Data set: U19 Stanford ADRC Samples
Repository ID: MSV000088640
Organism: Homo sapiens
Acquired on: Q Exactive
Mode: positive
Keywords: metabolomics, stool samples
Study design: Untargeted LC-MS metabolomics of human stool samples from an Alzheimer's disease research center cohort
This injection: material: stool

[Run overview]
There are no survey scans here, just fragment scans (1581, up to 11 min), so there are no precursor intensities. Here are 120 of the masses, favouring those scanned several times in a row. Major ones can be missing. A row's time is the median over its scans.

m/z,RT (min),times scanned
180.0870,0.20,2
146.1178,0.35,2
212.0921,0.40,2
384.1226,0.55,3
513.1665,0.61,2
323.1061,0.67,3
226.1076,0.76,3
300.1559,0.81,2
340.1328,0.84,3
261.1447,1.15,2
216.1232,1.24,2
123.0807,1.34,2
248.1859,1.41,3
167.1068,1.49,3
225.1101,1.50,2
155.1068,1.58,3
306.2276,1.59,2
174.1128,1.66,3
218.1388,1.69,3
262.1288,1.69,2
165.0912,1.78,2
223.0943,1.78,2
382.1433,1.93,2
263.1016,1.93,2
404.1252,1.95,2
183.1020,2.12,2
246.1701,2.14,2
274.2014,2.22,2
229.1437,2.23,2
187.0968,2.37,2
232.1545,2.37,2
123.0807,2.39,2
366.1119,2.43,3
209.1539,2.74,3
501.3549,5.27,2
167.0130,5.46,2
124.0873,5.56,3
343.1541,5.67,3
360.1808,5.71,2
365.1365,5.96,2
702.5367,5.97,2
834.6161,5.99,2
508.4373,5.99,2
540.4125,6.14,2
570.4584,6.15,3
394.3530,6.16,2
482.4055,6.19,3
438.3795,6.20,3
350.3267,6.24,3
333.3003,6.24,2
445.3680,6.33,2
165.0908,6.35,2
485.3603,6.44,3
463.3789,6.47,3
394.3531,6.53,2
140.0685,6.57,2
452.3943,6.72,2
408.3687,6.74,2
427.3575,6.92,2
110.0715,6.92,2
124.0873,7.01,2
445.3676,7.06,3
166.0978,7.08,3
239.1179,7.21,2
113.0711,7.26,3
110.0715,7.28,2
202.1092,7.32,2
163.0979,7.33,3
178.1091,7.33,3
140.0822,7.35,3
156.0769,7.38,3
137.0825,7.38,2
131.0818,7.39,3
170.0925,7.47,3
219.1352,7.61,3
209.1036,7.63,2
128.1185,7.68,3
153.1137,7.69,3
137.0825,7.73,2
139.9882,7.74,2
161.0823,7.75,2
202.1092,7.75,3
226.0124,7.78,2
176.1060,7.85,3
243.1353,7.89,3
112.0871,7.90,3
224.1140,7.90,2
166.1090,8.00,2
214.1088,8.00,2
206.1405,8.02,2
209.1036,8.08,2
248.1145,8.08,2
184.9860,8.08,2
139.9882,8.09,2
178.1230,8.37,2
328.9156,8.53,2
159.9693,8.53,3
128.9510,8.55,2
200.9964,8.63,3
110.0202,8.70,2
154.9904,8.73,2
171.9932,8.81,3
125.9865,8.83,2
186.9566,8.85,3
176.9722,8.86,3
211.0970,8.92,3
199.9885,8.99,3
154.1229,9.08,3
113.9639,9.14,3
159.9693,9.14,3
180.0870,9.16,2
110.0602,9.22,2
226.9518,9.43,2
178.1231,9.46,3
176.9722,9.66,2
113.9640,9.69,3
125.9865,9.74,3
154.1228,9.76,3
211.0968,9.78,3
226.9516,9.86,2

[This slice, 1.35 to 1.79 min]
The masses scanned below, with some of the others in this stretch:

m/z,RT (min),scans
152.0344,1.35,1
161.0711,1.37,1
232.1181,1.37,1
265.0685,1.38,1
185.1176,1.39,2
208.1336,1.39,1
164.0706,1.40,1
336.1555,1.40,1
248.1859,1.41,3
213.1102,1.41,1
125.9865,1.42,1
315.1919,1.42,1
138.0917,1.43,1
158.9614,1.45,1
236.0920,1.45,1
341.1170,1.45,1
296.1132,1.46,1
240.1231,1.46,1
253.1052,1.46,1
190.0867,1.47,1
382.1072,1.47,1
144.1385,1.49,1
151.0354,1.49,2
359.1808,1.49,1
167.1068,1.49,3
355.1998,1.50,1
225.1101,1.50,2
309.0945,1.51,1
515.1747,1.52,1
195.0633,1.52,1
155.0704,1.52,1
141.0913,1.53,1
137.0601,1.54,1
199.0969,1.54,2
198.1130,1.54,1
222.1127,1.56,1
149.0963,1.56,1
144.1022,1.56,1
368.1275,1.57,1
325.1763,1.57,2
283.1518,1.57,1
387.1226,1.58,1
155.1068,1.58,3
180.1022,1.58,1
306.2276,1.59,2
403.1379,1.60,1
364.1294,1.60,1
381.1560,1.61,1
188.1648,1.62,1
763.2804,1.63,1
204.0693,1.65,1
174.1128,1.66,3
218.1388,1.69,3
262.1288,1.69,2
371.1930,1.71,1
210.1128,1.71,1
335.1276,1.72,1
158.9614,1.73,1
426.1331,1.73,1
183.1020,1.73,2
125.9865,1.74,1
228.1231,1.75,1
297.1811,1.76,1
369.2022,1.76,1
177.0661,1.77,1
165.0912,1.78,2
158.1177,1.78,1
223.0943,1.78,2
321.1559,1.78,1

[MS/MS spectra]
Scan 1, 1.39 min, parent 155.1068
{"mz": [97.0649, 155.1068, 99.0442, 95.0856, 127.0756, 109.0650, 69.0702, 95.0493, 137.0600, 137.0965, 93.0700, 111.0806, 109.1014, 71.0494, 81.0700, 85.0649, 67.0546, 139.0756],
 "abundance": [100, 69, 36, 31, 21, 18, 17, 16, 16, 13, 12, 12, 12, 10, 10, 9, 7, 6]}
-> Ion formula C9H15O2+; adduct and structure open.
Peak assignments: m/z 67.0546 C5H7+; m/z 69.0702 C5H9+; m/z 71.0494 C4H7O+; m/z 81.0700 C6H9+; m/z 85.0649 C5H9O+; m/z 93.0700 C7H9+; m/z 95.0493 C6H7O+; m/z 95.0856 C7H11+; m/z 97.0649 C6H9O+; m/z 99.0442 C5H7O2+; m/z 109.0650 C7H9O+; m/z 109.1014 C8H13+; m/z 111.0806 C7H11O+; m/z 127.0756 C7H11O2+; m/z 137.0965 C9H13O+; m/z 139.0756 C8H11O2+; m/z 155.1068 C9H15O2+ precursor

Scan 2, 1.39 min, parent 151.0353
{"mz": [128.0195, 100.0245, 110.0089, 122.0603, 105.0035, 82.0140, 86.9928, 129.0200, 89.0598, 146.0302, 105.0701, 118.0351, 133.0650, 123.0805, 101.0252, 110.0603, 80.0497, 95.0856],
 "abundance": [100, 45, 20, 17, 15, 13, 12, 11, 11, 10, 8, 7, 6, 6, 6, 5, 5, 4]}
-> Probably not a sample metabolite as such: magnesium adduct ion, MgC5H7N2O2+.

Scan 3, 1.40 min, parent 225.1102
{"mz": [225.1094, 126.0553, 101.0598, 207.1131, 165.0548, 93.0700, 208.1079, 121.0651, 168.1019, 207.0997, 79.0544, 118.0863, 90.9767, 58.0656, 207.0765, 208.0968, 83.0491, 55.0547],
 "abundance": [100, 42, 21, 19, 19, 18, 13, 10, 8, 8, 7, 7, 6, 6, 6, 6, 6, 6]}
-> C10H18NaO4+; most likely C10H18O4 as [M+Na]+. No structure assigned.

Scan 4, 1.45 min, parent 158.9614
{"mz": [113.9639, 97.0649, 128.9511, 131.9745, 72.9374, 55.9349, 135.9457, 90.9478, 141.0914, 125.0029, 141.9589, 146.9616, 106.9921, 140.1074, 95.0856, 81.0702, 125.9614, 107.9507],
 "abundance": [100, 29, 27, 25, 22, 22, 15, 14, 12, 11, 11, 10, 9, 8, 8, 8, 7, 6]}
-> Reads as salt cluster ion.

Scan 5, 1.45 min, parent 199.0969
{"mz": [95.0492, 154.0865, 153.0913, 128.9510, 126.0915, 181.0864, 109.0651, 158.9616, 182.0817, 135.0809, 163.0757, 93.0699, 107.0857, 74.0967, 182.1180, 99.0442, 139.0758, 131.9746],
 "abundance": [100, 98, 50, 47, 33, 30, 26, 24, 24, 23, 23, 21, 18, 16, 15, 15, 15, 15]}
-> Ion formula C10H15O4+; adduct and structure open.
Peak assignments: m/z 93.0699 C7H9+; m/z 95.0492 C6H7O+; m/z 99.0442 C5H7O2+; m/z 107.0857 C8H11+; m/z 109.0651 C7H9O+; m/z 135.0809 C9H11O+; m/z 139.0758 C8H11O2+; m/z 153.0913 C9H13O2+; m/z 163.0757 C10H11O2+; m/z 181.0864 C10H13O3+

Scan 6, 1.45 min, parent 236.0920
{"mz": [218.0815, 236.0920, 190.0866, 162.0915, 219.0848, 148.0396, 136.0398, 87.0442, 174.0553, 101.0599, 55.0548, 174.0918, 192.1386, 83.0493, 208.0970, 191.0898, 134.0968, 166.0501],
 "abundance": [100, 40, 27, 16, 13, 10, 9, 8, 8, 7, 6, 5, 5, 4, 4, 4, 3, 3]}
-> Ion formula C12H14NO4+; adduct and structure open.
Peak assignments: m/z 55.0548 C4H7+; m/z 83.0493 C5H7O+; m/z 87.0442 C4H7O2+; m/z 101.0599 C5H9O2+; m/z 136.0398 C7H6NO2+; m/z 148.0396 C8H6NO2+; m/z 162.0915 C10H12NO+; m/z 174.0553 C10H8NO2+; m/z 174.0918 C11H12NO+; m/z 190.0866 C11H12NO2+; m/z 208.0970 C11H14NO3+; m/z 218.0815 C12H12NO3+; m/z 236.0920 C12H14NO4+ precursor

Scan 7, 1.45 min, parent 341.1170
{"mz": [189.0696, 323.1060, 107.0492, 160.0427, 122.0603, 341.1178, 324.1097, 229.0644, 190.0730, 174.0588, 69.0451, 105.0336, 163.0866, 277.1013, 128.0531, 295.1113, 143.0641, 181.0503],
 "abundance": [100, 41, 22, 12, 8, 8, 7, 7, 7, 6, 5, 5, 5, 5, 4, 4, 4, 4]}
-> C15H21N2O5S+; most likely C15H20N2O5S as [M+H]+. No structure assigned.
Peak assignments: m/z 69.0451 C3H5N2+; m/z 105.0336 C7H5O+; m/z 107.0492 C7H7O+; m/z 122.0603 C7H8NO+; m/z 128.0531 C6H10NS+; m/z 143.0641 C6H11N2S+; m/z 160.0427 C6H10NO2S+; m/z 163.0866 C9H11N2O+; m/z 174.0588 C7H12NO2S+; m/z 189.0696 C7H13N2O2S+; m/z 229.0644 C9H13N2O3S+; m/z 277.1013 C14H17N2O2S+; m/z 295.1113 C14H19N2O3S+; m/z 323.1060 C15H19N2O4S+; m/z 341.1178 C15H21N2O5S+ precursor

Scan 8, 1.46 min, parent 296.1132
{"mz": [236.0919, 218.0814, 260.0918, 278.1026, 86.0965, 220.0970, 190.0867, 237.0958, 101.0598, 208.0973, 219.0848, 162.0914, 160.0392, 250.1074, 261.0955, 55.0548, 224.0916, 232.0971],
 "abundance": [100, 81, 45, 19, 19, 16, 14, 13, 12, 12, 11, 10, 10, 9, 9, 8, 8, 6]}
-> C14H18NO6+; most likely C14H17NO6 as [M+H]+. No structure assigned.
Peak assignments: m/z 55.0548 C4H7+; m/z 86.0965 C5H12N+; m/z 101.0598 C5H9O2+; m/z 160.0392 C9H6NO2+; m/z 162.0914 C10H12NO+; m/z 190.0867 C11H12NO2+; m/z 208.0973 C11H14NO3+; m/z 218.0814 C12H12NO3+; m/z 220.0970 C12H14NO3+; m/z 224.0916 C11H14NO4+; m/z 232.0971 C13H14NO3+; m/z 236.0919 C12H14NO4+; m/z 250.1074 C13H16NO4+; m/z 260.0918 C14H14NO4+; m/z 278.1026 C14H16NO5+

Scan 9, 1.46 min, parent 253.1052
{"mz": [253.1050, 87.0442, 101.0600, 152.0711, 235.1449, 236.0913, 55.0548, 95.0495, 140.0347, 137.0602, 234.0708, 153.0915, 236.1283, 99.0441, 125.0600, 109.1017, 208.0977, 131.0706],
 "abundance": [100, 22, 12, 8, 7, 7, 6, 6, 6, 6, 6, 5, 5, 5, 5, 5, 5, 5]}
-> Low-mass fragments fit 153.0915 C9H13O2+, 131.0706 C6H11O3+, 125.0600 C7H9O2+, 109.1017 C8H13+, 101.0600 C5H9O2+, 99.0441 C5H7O2+, 95.0495 C6H7O+, 87.0442 C4H7O2+, 55.0548 C4H7+.

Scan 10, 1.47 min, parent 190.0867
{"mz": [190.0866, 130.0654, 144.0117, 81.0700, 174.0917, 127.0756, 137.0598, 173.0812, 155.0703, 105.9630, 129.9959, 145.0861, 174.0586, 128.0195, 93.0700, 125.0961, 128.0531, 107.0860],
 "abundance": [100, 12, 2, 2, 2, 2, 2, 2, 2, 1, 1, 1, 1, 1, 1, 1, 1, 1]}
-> C11H12NO2+; most likely C11H11NO2 as [M+H]+. No structure assigned.
Peak assignments: m/z 81.0700 C6H9+; m/z 93.0700 C7H9+; m/z 107.0860 C8H11+; m/z 130.0654 C9H8N+; m/z 137.0598 C8H9O2+; m/z 190.0866 C11H12NO2+ precursor

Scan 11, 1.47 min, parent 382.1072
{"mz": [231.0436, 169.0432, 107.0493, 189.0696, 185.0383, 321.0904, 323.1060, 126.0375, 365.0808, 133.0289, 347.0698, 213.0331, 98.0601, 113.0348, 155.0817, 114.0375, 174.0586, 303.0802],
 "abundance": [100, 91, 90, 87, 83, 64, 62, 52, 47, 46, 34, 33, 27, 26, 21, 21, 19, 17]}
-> C16H20N3O6S+; most likely C16H19N3O6S as [M+H]+. No structure assigned.
Peak assignments: m/z 98.0601 C5H8NO+; m/z 107.0493 C7H7O+; m/z 113.0348 C4H5N2O2+; m/z 114.0375 C5H8NS+; m/z 126.0375 C6H8NS+; m/z 133.0289 C8H5O2+; m/z 155.0817 C7H11N2O2+; m/z 169.0432 C7H9N2OS+; m/z 174.0586 C7H12NO2S+; m/z 213.0331 C8H9N2O3S+; m/z 231.0436 C8H11N2O4S+; m/z 303.0802 C15H15N2O3S+; m/z 321.0904 C15H17N2O4S+; m/z 323.1060 C15H19N2O4S+; m/z 347.0698 C16H15N2O5S+; m/z 365.0808 C16H17N2O6S+
Ranked candidates for C16H19N3O6S [M+H]+: CC1CSC(C(NC(=O)C(N)c2ccc(O)cc2)C(=O)O)N=C1C(=O)O, p=0.17; something else, p=0.83

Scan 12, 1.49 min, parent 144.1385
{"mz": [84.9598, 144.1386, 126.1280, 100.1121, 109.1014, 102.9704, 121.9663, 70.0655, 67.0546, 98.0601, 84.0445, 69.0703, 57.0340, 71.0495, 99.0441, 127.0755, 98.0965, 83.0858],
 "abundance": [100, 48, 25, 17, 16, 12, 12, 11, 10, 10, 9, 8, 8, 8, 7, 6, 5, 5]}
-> C8H18NO+; most likely C8H17NO as [M+H]+. No structure assigned.

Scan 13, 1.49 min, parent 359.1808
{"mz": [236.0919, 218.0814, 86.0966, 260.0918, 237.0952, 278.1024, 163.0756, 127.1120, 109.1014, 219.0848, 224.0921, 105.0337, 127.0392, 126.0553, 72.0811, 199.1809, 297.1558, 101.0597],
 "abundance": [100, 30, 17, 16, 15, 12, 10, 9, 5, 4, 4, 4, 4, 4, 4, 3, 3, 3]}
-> Low-mass fragments fit 127.1120 C8H15O+, 109.1014 C8H13+, 86.0966 C5H12N+. Often a marker: 86.0966 (leucine or isoleucine immonium); isomers are possible.

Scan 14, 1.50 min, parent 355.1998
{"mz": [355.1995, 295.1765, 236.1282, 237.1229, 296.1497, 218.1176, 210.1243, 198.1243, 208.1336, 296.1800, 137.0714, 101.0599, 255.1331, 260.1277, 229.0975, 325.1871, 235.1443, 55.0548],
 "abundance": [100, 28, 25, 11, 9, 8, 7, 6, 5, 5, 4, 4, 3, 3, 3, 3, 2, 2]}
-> Low-mass fragments fit 137.0714 C7H9N2O+, 101.0599 C5H9O2+, 55.0548 C4H7+.

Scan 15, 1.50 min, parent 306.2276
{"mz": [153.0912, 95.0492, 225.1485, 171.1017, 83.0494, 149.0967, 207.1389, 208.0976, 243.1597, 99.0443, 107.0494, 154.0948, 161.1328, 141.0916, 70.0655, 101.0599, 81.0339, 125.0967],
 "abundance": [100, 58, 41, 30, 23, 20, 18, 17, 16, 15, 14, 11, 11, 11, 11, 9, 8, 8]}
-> Tentative composition C15H32NO5+.
Peak assignments: m/z 81.0339 C5H5O+; m/z 83.0494 C5H7O+; m/z 95.0492 C6H7O+; m/z 99.0443 C5H7O2+; m/z 101.0599 C5H9O2+; m/z 107.0494 C7H7O+; m/z 125.0967 C8H13O+; m/z 141.0916 C8H13O2+; m/z 149.0967 C10H13O+; m/z 153.0912 C9H13O2+; m/z 161.1328 C12H17+; m/z 207.1389 C13H19O2+; m/z 225.1485 C13H21O3+; m/z 243.1597 C13H23O4+

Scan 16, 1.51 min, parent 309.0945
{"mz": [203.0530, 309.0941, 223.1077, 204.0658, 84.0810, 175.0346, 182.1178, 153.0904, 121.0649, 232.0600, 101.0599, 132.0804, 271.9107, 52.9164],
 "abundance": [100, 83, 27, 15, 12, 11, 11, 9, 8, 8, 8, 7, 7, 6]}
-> Low-mass fragments fit 132.0804 C9H10N+, 121.0649 C8H9O+, 101.0599 C5H9O2+, 84.0810 C5H10N+.

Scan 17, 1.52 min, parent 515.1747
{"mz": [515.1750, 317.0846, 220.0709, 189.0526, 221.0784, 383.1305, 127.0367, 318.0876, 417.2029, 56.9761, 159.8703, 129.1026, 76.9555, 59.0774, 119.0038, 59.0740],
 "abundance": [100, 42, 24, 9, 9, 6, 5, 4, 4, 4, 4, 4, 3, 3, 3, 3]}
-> C21H32NaO13+; most likely C21H32O13 as [M+Na]+. No structure assigned.
Peak assignments: m/z 127.0367 C4H8NaO3+; m/z 189.0526 C9H10NaO3+; m/z 220.0709 C10H13NaO4+•; m/z 221.0784 C10H14NaO4+; m/z 317.0846 C11H18NaO9+; m/z 383.1305 C16H24NaO9+; m/z 515.1750 C21H32NaO13+ precursor

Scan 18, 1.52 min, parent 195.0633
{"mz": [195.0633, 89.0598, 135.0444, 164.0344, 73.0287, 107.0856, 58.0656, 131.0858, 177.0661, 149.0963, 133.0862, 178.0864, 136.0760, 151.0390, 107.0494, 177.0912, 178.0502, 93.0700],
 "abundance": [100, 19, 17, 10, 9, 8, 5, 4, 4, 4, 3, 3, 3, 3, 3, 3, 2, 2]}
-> Low-mass fragments fit 93.0700 C7H9+, 89.0598 C4H9O2+, 73.0287 C3H5O2+, 58.0656 C3H8N+. Often a marker: 89.0598 (polyethylene glycol unit); isomers are possible.

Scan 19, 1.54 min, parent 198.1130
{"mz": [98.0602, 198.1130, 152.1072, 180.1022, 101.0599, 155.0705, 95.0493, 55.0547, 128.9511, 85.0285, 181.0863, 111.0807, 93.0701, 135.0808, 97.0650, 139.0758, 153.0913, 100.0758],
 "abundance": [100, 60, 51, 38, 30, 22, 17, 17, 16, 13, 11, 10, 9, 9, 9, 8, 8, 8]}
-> Ion formula C10H16NO3+; adduct and structure open.
Peak assignments: m/z 55.0547 C4H7+; m/z 85.0285 C4H5O2+; m/z 93.0701 C7H9+; m/z 95.0493 C6H7O+; m/z 97.0650 C6H9O+; m/z 98.0602 C5H8NO+; m/z 100.0758 C5H10NO+; m/z 101.0599 C5H9O2+; m/z 111.0807 C7H11O+; m/z 135.0808 C9H11O+; m/z 139.0758 C8H11O2+; m/z 152.1072 C9H14NO+; m/z 153.0913 C9H13O2+; m/z 155.0705 C8H11O3+; m/z 180.1022 C10H14NO2+; m/z 181.0863 C10H13O3+; m/z 198.1130 C10H16NO3+ precursor

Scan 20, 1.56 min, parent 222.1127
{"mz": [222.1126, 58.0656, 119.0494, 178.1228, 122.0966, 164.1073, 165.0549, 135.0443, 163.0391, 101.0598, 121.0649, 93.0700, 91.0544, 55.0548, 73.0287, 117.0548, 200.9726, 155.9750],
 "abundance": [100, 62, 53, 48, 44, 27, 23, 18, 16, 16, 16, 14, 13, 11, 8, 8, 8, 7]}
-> Ion formula C12H16NO3+; adduct and structure open.
Peak assignments: m/z 55.0548 C4H7+; m/z 58.0656 C3H8N+; m/z 73.0287 C3H5O2+; m/z 91.0544 C7H7+; m/z 93.0700 C7H9+; m/z 101.0598 C5H9O2+; m/z 117.0548 C5H9O3+; m/z 119.0494 C8H7O+; m/z 121.0649 C8H9O+; m/z 122.0966 C8H12N+; m/z 135.0443 C8H7O2+; m/z 163.0391 C9H7O3+; m/z 164.1073 C10H14NO+; m/z 165.0549 C9H9O3+; m/z 178.1228 C11H16NO+; m/z 222.1126 C12H16NO3+ precursor

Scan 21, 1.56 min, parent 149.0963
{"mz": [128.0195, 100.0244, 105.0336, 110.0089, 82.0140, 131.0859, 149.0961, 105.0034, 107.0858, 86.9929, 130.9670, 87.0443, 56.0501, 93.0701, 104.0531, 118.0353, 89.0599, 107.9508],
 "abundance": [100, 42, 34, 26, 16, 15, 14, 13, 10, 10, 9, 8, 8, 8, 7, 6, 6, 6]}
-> Tentative composition C10H13O+. Some main peaks are unassigned, so the spectrum may be mixed.

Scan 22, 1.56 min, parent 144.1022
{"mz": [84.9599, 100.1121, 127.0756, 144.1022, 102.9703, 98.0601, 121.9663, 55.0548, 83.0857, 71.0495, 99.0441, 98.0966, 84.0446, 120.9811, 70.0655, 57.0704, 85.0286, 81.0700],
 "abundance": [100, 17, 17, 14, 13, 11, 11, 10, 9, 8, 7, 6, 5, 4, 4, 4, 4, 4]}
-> Tentative composition C7H14NO2+. Some main peaks are unassigned, so the spectrum may be mixed.

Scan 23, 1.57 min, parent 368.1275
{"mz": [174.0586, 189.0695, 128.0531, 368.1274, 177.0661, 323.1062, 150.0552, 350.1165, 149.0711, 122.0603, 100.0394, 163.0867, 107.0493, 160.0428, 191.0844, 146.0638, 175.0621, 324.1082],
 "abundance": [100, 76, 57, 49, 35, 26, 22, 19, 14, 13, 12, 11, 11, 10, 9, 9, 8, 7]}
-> C16H22N3O5S+; most likely C16H21N3O5S as [M+H]+. No structure assigned. Class: Carboxylic acids and derivatives.
Peak assignments: m/z 100.0394 C4H6NO2+; m/z 107.0493 C7H7O+; m/z 122.0603 C7H8NO+; m/z 128.0531 C6H10NS+; m/z 146.0638 C6H12NOS+; m/z 149.0711 C8H9N2O+; m/z 150.0552 C8H8NO2+; m/z 160.0428 C6H10NO2S+; m/z 163.0867 C9H11N2O+; m/z 174.0586 C7H12NO2S+; m/z 177.0661 C9H9N2O2+; m/z 191.0844 C7H15N2O2S+; m/z 323.1062 C15H19N2O4S+; m/z 350.1165 C16H20N3O4S+; m/z 368.1274 C16H22N3O5S+ precursor
Ranked candidates for C16H21N3O5S [M+H]+: CC1(C)SC(C(C=O)NC(=O)C(N)c2ccc(O)cc2)NC1C(=O)O, p=0.23; CC1(C)SC(CNC(=O)C(NC=O)c2ccc(O)cc2)NC1C(=O)O (in silico), p=0.13; something else, p=0.64

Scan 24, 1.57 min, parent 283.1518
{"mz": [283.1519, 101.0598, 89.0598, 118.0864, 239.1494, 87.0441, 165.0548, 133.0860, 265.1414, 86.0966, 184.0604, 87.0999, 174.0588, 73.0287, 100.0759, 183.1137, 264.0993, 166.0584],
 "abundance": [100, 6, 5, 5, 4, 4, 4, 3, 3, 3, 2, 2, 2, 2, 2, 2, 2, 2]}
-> Mass differences fit H2O to 265.1414. Low-mass fragments fit 133.0860 C6H13O3+, 118.0864 C5H12NO2+, 101.0598 C5H9O2+, 100.0759 C5H10NO+, 89.0598 C4H9O2+, 87.0441 C4H7O2+, 86.0966 C5H12N+, 73.0287 C3H5O2+. Often a marker: 133.0860 (polyethylene glycol unit), 89.0598 (polyethylene glycol unit), 86.0966 (leucine or isoleucine immonium); isomers are possible.

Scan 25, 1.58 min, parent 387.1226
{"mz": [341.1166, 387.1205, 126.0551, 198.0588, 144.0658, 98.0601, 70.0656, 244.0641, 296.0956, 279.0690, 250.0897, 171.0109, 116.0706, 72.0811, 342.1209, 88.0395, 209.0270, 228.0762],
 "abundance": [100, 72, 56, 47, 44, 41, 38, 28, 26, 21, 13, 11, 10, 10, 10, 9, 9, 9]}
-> C16H23N2O7S+; most likely C16H22N2O7S as [M+H]+. No structure assigned. Class: Carboxylic acids and derivatives.
Peak assignments: m/z 70.0656 C4H8N+; m/z 72.0811 C4H10N+; m/z 88.0395 C3H6NO2+; m/z 98.0601 C5H8NO+; m/z 116.0706 C5H10NO2+; m/z 126.0551 C6H8NO2+; m/z 144.0658 C6H10NO3+; m/z 171.0109 C7H7O3S+; m/z 198.0588 C9H12NO2S+; m/z 209.0270 C10H9O3S+; m/z 244.0641 C10H14NO4S+; m/z 250.0897 C13H16NO2S+; m/z 279.0690 C14H15O4S+; m/z 296.0956 C14H18NO4S+; m/z 341.1166 C15H21N2O5S+; m/z 387.1205 C16H23N2O7S+ precursor

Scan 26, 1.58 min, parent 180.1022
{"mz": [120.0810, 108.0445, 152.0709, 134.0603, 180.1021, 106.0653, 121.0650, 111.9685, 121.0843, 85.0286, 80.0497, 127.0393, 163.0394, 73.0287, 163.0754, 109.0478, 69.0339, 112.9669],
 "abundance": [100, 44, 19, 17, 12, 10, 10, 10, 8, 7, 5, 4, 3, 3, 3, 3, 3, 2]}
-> Likely Methyl l-phenylalaninate, COC(=O)C(N)Cc1ccccc1 (C10H13NO2, [M+H]+). Class: Carboxylic acids and derivatives.
Peak assignments: m/z 80.0497 C5H6N+; m/z 85.0286 C4H5O2+; m/z 106.0653 C7H8N+; m/z 108.0445 C6H6NO+; m/z 120.0810 C8H10N+ phenylalanine immonium; m/z 121.0650 C8H9O+; m/z 134.0603 C8H8NO+; m/z 152.0709 C8H10NO2+; m/z 180.1021 C10H14NO2+ precursor
Ranked candidates for C10H13NO2 [M+H]+: Methyl l-phenylalaninate, COC(=O)C(N)Cc1ccccc1, p=0.90; something else, p=0.10

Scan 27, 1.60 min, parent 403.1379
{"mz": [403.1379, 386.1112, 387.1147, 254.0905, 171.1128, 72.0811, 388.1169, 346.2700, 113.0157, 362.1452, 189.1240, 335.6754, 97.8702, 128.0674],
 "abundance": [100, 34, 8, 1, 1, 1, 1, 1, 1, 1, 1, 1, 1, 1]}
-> C20H20N4NaO4+; most likely C20H20N4O4 as [M+Na]+. No structure assigned. Another ion of the same compound would help confirm this.
Peak assignments: m/z 386.1112 C20H17N3NaO4+; m/z 403.1379 C20H20N4NaO4+ precursor

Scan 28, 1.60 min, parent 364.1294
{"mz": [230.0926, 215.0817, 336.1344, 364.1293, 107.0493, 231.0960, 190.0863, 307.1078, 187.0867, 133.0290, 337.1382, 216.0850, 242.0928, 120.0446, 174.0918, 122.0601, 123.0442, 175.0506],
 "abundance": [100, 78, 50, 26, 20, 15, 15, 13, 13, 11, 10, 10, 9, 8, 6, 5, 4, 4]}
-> C20H18N3O4+; most likely C20H17N3O4 as [M+H]+. No structure assigned.
Peak assignments: m/z 107.0493 C7H7O+; m/z 120.0446 C7H6NO+; m/z 122.0601 C7H8NO+; m/z 123.0442 C7H7O2+; m/z 133.0290 C8H5O2+; m/z 174.0918 C11H12NO+; m/z 187.0867 C11H11N2O+; m/z 190.0863 C11H12NO2+; m/z 215.0817 C12H11N2O2+; m/z 230.0926 C12H12N3O2+; m/z 242.0928 C13H12N3O2+; m/z 307.1078 C18H15N2O3+; m/z 336.1344 C19H18N3O3+; m/z 364.1293 C20H18N3O4+ precursor
Ranked candidates for C20H17N3O4 [M+H]+: COc1ccc2nc(OC)c(-c3noc(COc4ccccc4)n3)cc2c1, p=0.11; something else, p=0.89

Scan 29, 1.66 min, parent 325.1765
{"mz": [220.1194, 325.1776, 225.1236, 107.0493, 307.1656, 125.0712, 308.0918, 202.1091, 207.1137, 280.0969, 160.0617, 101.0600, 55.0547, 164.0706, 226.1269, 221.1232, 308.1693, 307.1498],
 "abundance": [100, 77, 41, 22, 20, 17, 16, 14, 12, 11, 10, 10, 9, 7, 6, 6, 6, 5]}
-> Tentative composition C16H25N2O5+. A better scan would help confirm this.

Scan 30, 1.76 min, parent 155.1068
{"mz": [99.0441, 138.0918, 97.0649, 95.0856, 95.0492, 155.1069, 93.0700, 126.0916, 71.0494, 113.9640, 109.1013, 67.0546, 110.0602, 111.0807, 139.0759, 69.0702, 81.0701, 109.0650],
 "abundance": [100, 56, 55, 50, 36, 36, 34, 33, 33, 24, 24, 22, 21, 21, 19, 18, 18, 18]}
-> Ion formula C9H15O2+; adduct and structure open. Possibly formed in the source.
Peak assignments: m/z 67.0546 C5H7+; m/z 69.0702 C5H9+; m/z 71.0494 C4H7O+; m/z 81.0701 C6H9+; m/z 93.0700 C7H9+; m/z 95.0492 C6H7O+; m/z 95.0856 C7H11+; m/z 97.0649 C6H9O+; m/z 99.0441 C5H7O2+; m/z 109.0650 C7H9O+; m/z 109.1013 C8H13+; m/z 111.0807 C7H11O+; m/z 139.0759 C8H11O2+; m/z 155.1069 C9H15O2+ precursor

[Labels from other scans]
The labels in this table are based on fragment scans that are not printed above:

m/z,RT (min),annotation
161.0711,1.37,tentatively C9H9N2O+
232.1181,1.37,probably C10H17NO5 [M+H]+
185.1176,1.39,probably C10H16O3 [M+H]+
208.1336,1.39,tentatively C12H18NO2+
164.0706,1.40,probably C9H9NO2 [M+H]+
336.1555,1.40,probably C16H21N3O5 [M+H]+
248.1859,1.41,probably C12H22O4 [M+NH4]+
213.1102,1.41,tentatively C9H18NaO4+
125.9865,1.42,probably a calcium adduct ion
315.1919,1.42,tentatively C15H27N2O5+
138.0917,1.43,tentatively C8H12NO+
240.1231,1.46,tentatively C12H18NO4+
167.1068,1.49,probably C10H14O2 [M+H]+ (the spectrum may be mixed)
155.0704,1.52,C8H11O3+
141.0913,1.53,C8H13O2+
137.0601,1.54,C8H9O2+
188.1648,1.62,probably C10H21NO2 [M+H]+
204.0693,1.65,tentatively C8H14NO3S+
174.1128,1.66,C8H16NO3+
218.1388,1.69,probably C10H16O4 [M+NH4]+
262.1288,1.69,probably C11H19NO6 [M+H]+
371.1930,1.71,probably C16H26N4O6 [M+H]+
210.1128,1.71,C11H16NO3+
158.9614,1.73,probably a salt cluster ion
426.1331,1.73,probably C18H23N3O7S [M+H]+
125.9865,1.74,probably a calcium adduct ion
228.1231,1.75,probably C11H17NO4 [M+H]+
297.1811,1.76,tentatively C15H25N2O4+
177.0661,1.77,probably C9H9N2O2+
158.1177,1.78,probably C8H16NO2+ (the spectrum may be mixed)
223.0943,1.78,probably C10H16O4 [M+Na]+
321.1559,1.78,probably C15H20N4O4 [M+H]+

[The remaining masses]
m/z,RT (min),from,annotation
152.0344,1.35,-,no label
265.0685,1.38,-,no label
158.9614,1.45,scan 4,probably a salt cluster ion
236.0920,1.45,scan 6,C12H14NO4+
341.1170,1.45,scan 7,probably C15H20N2O5S [M+H]+
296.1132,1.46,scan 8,probably C14H17NO6 [M+H]+
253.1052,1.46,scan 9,no label
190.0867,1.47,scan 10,probably C11H11NO2 [M+H]+
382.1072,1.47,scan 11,probably C16H19N3O6S [M+H]+
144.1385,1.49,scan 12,probably C8H17NO [M+H]+
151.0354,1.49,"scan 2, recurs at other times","probably a magnesium adduct ion (perhaps background, or a peak's tail)"
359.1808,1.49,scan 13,no label
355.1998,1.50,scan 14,no label
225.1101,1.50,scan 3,probably C10H18O4 [M+Na]+
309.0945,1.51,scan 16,no label
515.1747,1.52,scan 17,probably C21H32O13 [M+Na]+
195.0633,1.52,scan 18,no label
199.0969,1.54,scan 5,C10H15O4+
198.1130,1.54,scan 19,C10H16NO3+
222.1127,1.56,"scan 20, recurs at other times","C12H16NO3+ (perhaps background, or a peak's tail)"
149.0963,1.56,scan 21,tentatively C10H13O+ (the spectrum may be mixed)
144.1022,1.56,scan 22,tentatively C7H14NO2+ (the spectrum may be mixed)
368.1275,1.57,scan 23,probably C16H21N3O5S [M+H]+
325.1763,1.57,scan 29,tentatively C16H25N2O5+
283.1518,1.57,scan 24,no label
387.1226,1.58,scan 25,probably C16H22N2O7S [M+H]+
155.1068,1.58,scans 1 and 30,C9H15O2+
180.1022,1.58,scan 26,"likely Methyl l-phenylalaninate, C10H13NO2 [M+H]+"
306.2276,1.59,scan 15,tentatively C15H32NO5+
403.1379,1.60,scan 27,probably C20H20N4O4 [M+Na]+
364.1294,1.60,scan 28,probably C20H17N3O4 [M+H]+
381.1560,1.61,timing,probably [M+NH4]+ of the molecule that gives 364.1294 (C20H17N3O4)
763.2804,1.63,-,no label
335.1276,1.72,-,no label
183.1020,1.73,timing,probably [M+H-H2O]+ of the molecule that gives 218.1388 (C10H16O4)
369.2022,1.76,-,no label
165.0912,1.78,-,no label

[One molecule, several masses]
- At 1.60 min, 2 masses probably come from one molecule, C20H17N3O4: 364.1294 [M+H]+ and 381.1560 [M+NH4]+.
- At 1.69 min, 2 masses probably come from one molecule, C10H16O4: 218.1388 [M+NH4]+ and 183.1020 [M+H-H2O]+.